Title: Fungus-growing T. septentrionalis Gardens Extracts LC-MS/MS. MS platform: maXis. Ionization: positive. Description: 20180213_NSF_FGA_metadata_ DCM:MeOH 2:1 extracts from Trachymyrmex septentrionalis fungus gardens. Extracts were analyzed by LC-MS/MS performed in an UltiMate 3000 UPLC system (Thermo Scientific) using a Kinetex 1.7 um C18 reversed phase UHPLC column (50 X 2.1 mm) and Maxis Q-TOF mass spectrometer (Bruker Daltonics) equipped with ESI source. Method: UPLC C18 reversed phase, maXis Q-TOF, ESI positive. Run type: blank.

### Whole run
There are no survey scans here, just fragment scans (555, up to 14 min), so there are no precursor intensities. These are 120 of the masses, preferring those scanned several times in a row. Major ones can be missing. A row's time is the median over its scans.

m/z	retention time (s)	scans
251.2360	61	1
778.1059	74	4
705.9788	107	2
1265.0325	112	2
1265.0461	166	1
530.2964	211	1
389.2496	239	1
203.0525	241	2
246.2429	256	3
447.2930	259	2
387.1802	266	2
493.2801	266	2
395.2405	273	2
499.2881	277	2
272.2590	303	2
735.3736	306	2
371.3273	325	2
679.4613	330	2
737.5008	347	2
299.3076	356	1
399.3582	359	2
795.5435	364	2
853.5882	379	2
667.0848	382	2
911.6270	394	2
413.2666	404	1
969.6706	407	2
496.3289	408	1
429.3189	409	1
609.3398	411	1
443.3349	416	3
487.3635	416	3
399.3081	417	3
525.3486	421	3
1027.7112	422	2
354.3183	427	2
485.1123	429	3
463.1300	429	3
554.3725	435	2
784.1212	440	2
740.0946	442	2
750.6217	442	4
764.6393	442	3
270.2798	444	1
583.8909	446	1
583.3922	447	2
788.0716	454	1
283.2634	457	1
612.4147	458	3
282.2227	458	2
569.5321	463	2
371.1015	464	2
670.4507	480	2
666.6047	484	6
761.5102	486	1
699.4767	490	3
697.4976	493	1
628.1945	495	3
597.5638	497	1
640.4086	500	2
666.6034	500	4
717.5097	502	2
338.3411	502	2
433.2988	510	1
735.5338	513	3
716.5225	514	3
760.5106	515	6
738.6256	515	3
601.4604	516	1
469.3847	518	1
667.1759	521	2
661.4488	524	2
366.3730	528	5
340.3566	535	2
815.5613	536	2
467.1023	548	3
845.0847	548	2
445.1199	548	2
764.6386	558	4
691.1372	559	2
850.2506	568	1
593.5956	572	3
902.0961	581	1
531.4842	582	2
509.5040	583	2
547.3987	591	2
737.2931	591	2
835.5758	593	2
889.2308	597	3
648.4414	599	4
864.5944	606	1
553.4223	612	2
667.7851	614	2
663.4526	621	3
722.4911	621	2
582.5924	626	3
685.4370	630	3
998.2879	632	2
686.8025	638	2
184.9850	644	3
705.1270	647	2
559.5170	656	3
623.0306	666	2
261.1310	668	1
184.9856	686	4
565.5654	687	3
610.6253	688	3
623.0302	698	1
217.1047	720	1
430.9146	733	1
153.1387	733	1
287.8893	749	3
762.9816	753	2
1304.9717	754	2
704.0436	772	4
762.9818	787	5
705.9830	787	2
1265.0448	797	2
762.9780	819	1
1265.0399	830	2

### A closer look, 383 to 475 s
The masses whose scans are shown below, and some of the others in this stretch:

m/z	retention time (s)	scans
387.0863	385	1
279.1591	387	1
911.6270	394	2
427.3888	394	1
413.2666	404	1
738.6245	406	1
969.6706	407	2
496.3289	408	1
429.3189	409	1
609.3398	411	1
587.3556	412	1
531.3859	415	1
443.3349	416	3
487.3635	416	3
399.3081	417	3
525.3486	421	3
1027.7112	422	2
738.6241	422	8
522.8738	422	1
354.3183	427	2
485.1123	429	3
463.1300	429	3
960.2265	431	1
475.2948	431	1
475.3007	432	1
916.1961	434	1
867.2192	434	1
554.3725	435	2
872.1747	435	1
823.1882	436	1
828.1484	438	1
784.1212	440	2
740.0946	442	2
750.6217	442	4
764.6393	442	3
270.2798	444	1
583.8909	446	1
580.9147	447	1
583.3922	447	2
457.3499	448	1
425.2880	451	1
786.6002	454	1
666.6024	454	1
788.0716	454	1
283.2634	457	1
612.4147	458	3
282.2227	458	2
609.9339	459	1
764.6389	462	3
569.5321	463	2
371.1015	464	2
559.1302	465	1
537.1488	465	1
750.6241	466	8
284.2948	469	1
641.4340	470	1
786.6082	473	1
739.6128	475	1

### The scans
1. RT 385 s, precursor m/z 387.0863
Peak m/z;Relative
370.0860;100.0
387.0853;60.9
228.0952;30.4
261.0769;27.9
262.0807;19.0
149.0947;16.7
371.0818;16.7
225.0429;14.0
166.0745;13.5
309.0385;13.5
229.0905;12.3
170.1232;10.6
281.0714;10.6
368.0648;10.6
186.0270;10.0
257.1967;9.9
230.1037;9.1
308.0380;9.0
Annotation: Ranked ion formulas (unconfirmed): C15H19N2O8S+, score 0.10. Losses from the precursor: C6H6 to 309.0385.

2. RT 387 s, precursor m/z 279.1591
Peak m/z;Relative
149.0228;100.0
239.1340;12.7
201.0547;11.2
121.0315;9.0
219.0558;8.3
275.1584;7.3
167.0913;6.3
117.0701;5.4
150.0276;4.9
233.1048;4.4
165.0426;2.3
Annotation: Likely formula C16H22O4 ([M+H]+, ion C16H23O4+). Class: Benzene and substituted derivatives.
Fragment ions: 117.0701 C9H9+ loss of C7H14O4; 149.0228 C8H5O3+ loss of C8H18O

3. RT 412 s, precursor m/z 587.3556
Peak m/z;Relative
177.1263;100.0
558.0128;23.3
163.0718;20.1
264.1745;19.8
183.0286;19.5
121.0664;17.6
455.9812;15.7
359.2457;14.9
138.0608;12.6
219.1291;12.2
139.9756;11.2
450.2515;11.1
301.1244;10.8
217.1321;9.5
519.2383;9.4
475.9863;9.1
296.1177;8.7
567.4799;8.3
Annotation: Ion formula probably C34H51O8+.
Fragment ions: 177.1263 C12H17O+; 183.0286 C8H7O5+; 301.1244 C21H17O2+; 359.2457 C19H35O6+
Structure candidates for C34H50O8 [M+H]+, most likely first: Cc1cc(CCC(=O)OCCOCCOCCOC(=O)CCc2cc(C)c(O)c(C(C)(C)C)c2)cc(C(C)(C)C)c1O 41%; none of these 59%

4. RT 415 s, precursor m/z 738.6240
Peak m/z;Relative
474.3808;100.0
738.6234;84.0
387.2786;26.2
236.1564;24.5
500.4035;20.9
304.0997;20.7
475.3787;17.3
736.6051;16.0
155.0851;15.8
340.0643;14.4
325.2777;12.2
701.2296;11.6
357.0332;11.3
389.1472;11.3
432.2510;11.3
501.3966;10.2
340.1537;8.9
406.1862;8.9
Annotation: Ion formula probably C44H84NO7+.
Fragment ions: 155.0851 C12H11+; 236.1564 C18H20+•; 325.2777 C23H35N+•; 387.2786 C24H37NO3+•; 474.3808 C26H52NO6+; 738.6234 C44H84NO7+ (precursor)

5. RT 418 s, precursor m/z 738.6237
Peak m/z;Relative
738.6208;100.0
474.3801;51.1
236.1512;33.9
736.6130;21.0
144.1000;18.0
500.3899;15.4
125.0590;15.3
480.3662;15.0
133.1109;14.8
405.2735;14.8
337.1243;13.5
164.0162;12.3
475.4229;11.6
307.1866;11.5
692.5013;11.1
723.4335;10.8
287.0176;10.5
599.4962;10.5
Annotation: Ion formula probably C44H84NO7+.

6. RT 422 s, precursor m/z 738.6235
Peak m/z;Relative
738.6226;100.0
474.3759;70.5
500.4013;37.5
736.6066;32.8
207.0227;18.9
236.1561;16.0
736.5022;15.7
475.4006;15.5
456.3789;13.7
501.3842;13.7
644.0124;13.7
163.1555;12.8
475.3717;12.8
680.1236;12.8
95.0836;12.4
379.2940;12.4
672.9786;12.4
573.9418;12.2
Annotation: Ion formula probably C44H84NO7+.

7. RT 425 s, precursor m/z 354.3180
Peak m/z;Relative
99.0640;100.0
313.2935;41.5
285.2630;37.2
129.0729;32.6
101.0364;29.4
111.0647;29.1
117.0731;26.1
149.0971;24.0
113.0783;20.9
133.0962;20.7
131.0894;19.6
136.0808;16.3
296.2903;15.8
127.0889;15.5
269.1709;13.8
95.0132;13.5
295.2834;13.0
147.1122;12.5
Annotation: Low-mass fragments fit 149.0971 C10H13O+, 147.1122 C6H15N2O2+, 133.0962 C5H13N2O2+, 95.0132 C5H3O2+.

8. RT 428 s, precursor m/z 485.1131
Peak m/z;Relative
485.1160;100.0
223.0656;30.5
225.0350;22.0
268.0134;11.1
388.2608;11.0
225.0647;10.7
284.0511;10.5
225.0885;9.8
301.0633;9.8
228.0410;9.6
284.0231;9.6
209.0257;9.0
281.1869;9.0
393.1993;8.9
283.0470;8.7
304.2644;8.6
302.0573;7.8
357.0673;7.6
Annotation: Ion formula probably C23H21F3N2NaO3S+. This ion alone may not settle the call.

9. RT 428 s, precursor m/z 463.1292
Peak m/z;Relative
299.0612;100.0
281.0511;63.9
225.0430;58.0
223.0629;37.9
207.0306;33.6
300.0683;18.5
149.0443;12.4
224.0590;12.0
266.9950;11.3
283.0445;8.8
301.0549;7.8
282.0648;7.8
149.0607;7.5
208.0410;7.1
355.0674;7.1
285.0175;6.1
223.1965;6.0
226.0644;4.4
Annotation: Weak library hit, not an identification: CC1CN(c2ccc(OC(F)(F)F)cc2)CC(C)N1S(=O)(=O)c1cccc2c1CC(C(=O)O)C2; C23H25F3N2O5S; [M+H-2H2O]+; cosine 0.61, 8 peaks.

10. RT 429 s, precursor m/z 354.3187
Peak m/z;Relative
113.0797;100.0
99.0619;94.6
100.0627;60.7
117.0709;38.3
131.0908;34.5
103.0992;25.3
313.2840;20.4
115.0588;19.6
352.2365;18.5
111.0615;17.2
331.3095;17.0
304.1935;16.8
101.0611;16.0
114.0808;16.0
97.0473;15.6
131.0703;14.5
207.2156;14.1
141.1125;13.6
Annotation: Low-mass fragments fit 117.0709 C9H9+, 101.0611 C5H9O2+.

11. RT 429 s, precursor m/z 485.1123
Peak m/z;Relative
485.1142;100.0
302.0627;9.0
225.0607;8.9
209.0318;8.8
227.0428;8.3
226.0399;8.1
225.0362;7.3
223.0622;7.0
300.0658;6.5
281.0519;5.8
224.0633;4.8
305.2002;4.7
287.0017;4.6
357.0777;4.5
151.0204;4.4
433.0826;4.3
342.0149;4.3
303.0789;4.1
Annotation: Reads as siloxane background ion.

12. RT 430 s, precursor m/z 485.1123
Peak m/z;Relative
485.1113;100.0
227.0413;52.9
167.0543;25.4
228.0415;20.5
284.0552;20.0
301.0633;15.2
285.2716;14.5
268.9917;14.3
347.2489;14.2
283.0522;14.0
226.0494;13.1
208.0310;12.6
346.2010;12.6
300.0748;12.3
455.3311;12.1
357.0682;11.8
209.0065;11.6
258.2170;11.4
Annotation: Composition C23H21F3N2NaO3S+; not identified further. This ion alone may not settle the call.
Fragment ions: 167.0543 C6H12FO2S+; 485.1113 C23H21F3N2NaO3S+ (precursor)

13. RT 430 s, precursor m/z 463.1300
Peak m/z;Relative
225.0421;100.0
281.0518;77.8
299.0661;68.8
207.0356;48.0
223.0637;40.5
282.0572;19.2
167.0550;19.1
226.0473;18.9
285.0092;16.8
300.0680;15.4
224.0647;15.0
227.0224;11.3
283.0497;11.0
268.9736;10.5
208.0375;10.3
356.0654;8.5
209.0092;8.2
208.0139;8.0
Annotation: Reads as siloxane background ion.

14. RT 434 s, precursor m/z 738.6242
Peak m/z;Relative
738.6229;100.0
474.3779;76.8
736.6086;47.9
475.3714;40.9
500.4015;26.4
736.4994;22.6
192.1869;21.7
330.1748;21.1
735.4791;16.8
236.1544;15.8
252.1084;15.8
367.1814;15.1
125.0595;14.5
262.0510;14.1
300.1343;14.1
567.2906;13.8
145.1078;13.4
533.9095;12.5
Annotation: Ion formula probably C44H84NO7+.

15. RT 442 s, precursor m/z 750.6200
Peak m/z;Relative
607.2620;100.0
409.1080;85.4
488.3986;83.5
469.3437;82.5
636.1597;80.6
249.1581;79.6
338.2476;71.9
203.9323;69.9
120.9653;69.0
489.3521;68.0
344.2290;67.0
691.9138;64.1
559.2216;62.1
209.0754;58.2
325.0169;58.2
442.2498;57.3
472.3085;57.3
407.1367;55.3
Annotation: Ion formula probably C45H84NO7+. A better scan would help confirm this.

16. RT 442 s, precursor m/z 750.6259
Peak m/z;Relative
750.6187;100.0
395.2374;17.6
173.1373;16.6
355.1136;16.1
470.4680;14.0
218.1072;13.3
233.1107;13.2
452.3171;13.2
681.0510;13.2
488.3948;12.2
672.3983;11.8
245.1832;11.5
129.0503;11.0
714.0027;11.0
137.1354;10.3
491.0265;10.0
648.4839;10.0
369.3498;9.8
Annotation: Ion formula probably C45H84NO7+. A better scan would help confirm this.

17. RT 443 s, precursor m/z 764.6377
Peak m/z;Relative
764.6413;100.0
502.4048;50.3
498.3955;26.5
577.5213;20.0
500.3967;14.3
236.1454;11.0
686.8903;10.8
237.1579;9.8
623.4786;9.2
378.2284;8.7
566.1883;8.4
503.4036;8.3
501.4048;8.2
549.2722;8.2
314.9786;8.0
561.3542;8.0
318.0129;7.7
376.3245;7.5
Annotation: Ion formula probably C46H86NO7+.
Fragment ions: 236.1454 C17H18N+; 378.2284 C21H32NO5+; 500.3967 C28H54NO6+; 502.4048 C32H54O4+•; 577.5213 C37H69O4+ loss of C9H17NO3; 623.4786 C36H65NO7+•; 764.6413 C46H86NO7+ (precursor)

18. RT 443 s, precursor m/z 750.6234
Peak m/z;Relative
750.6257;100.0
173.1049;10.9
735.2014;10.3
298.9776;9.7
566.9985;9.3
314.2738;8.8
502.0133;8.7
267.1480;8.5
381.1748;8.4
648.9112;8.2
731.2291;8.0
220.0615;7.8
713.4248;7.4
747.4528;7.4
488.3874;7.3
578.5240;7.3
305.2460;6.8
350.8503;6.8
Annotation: Ion formula probably C45H84NO7+.

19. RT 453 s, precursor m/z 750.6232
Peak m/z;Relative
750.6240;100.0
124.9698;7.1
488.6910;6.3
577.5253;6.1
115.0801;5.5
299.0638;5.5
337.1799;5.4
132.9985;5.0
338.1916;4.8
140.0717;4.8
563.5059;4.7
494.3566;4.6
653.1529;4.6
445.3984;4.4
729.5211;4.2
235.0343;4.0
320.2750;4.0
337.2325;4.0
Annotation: Ion formula probably C45H84NO7+. A better scan would help confirm this.

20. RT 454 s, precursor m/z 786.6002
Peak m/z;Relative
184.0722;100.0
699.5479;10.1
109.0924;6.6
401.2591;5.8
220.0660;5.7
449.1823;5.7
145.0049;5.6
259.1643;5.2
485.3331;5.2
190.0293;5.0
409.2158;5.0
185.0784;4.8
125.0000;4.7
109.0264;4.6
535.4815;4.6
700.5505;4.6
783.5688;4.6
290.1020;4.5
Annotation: phosphatidylcholine; PC 36:2; C44H84NO8P; [M+H]+. Sum composition; the individual chains are not resolved.
Fragment ions: 125.0000 C2H6O4P+; 145.0049 C5H6O3P+; 184.0722 C5H15NO4P+; 535.4815 C31H68O4P+

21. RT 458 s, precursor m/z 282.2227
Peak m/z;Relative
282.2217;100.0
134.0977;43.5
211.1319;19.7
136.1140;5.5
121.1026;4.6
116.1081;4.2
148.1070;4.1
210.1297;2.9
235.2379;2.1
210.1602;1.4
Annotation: Tentatively DBDPA, CC(C)(C)c1ccc(Nc2ccc(C(C)(C)C)cc2)cc1 (C20H27N, [M+H]+).
Fragment ions: 134.0977 C9H12N+ loss of C11H16; 282.2217 C20H28N+ (precursor)
Structure candidates for C20H27N [M+H]+, most likely first: DBDPA, CC(C)(C)c1ccc(Nc2ccc(C(C)(C)C)cc2)cc1 51%; N-phenyl-4-(2,4,4-trimethylpentan-2-yl)aniline, CC(C)(C)CC(C)(C)c1ccc(Nc2ccccc2)cc1 10%; none of these 39%

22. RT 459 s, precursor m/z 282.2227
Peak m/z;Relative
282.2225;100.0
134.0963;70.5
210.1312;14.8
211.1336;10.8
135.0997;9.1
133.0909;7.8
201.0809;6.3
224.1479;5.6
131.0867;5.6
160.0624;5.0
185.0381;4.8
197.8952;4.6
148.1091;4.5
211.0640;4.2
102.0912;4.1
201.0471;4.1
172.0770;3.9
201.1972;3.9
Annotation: Likely formula C20H27N ([M+H]+, ion C20H28N+).
Fragment ions: 131.0867 C10H11+ loss of C10H17N; 134.0963 C9H12N+ loss of C11H16; 282.2225 C20H28N+ (precursor)

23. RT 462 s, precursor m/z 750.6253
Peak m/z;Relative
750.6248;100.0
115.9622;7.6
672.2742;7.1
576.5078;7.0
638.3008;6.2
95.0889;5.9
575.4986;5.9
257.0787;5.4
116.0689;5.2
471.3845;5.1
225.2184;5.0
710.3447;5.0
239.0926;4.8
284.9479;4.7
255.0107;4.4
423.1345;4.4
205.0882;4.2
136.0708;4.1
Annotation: Ion formula probably C45H84NO7+. A better scan would help confirm this.

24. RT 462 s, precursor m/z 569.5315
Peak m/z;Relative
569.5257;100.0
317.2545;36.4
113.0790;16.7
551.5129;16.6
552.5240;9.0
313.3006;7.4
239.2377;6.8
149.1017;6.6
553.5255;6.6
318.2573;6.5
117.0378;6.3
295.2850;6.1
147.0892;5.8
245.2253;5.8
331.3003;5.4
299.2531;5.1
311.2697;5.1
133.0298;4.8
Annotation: No confident match or formula.

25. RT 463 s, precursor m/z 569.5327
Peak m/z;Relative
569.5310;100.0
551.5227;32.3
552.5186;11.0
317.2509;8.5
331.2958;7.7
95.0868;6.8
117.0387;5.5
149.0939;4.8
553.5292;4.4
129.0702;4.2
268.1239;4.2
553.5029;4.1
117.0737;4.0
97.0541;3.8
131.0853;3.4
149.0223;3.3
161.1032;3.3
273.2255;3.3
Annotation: Losses from the precursor: H2O to 551.5227. Low-mass fragments fit 131.0853 C10H11+, 129.0702 C10H9+, 95.0868 C7H11+.

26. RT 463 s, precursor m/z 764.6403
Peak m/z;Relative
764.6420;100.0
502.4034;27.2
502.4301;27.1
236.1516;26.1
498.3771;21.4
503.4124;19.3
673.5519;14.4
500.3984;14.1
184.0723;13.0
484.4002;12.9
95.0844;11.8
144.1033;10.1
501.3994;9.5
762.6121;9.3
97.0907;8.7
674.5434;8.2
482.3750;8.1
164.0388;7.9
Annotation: Level 3: DGTS 36:2 | C46H85NO7 | [M+H]+.
Fragment ions: 95.0844 C7H11+; 484.4002 C28H54NO5+; 498.3771 C28H52NO6+; 500.3984 C28H54NO6+; 502.4034 C32H54O4+•; 503.4124 C32H55O4+; 674.5434 C42H74O6+•; 764.6420 C46H86NO7+ (precursor)

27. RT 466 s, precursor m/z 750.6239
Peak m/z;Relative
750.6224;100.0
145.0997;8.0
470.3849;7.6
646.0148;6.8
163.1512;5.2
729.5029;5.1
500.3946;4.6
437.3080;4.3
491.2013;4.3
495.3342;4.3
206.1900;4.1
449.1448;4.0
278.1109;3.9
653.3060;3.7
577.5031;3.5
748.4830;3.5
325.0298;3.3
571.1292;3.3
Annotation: Ion formula probably C45H84NO7+.

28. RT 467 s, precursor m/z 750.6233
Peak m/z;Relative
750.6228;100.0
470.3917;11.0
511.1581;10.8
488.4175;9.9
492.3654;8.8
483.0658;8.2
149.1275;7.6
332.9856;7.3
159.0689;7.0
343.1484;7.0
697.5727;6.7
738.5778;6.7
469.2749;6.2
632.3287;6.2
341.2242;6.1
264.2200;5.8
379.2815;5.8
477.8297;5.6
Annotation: Ion formula probably C45H84NO7+.

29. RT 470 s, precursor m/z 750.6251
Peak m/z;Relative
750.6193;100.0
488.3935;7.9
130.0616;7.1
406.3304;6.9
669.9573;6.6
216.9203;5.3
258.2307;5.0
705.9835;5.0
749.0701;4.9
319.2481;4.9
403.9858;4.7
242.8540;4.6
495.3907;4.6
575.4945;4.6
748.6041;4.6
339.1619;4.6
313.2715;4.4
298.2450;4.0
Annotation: Ion formula probably C45H84NO7+.

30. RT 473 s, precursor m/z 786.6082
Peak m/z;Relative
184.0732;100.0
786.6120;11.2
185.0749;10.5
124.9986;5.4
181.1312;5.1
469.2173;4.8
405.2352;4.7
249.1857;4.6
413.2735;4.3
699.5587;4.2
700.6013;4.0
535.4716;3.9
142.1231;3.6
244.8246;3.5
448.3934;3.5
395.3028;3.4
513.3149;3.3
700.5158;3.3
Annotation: Tentatively the lipid SM 38:4;O3 (C43H81N2O7P, [M+NH4]+).
Fragment ions: 249.1857 C16H25O2+; 786.6120 C43H85N3O7P+ (precursor)

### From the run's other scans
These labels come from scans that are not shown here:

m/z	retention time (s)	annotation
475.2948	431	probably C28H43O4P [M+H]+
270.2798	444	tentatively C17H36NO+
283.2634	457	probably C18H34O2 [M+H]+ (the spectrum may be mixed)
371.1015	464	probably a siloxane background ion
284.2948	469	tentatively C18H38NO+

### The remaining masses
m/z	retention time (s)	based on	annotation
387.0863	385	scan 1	unknown
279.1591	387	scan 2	probably C16H22O4 [M+H]+
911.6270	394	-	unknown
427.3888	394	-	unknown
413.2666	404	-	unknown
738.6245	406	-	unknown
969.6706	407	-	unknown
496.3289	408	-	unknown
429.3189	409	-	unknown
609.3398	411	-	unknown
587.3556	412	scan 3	tentatively C34H51O8+
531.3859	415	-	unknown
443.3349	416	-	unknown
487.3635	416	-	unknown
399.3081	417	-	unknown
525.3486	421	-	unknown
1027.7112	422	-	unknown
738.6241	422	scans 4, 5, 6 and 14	tentatively C44H84NO7+
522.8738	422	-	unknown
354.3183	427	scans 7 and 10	unknown
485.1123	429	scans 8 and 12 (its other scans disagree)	tentatively C23H21F3N2NaO3S+
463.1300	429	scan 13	probably a siloxane background ion
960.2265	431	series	likely a PEG-type polymer or detergent, in a series with steps of C2H4O
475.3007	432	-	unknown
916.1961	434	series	likely a PEG-type polymer or detergent, in a series with steps of C2H4O
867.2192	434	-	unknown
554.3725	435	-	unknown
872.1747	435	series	likely a PEG-type polymer or detergent, in a series with steps of C2H4O
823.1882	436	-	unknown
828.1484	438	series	likely a PEG-type polymer or detergent, in a series with steps of C2H4O
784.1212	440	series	likely a PEG-type polymer or detergent, in a series with steps of C2H4O
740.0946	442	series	likely a PEG-type polymer or detergent, in a series with steps of C2H4O
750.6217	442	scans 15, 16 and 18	tentatively C45H84NO7+
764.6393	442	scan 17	tentatively C46H86NO7+
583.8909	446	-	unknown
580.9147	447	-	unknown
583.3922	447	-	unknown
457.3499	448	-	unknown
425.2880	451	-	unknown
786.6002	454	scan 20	PC 36:2, C44H84NO8P [M+H]+
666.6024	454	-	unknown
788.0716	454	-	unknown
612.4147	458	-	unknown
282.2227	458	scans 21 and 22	tentatively DBDPA, C20H27N [M+H]+, usually a lab contaminant
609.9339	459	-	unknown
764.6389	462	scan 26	DGTS 36:2, C46H85NO7 [M+H]+
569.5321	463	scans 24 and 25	unknown
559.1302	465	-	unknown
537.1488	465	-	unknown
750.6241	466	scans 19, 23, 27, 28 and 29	tentatively C45H84NO7+
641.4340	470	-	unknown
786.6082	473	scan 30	tentatively SM 38:4;O3, C43H81N2O7P [M+NH4]+
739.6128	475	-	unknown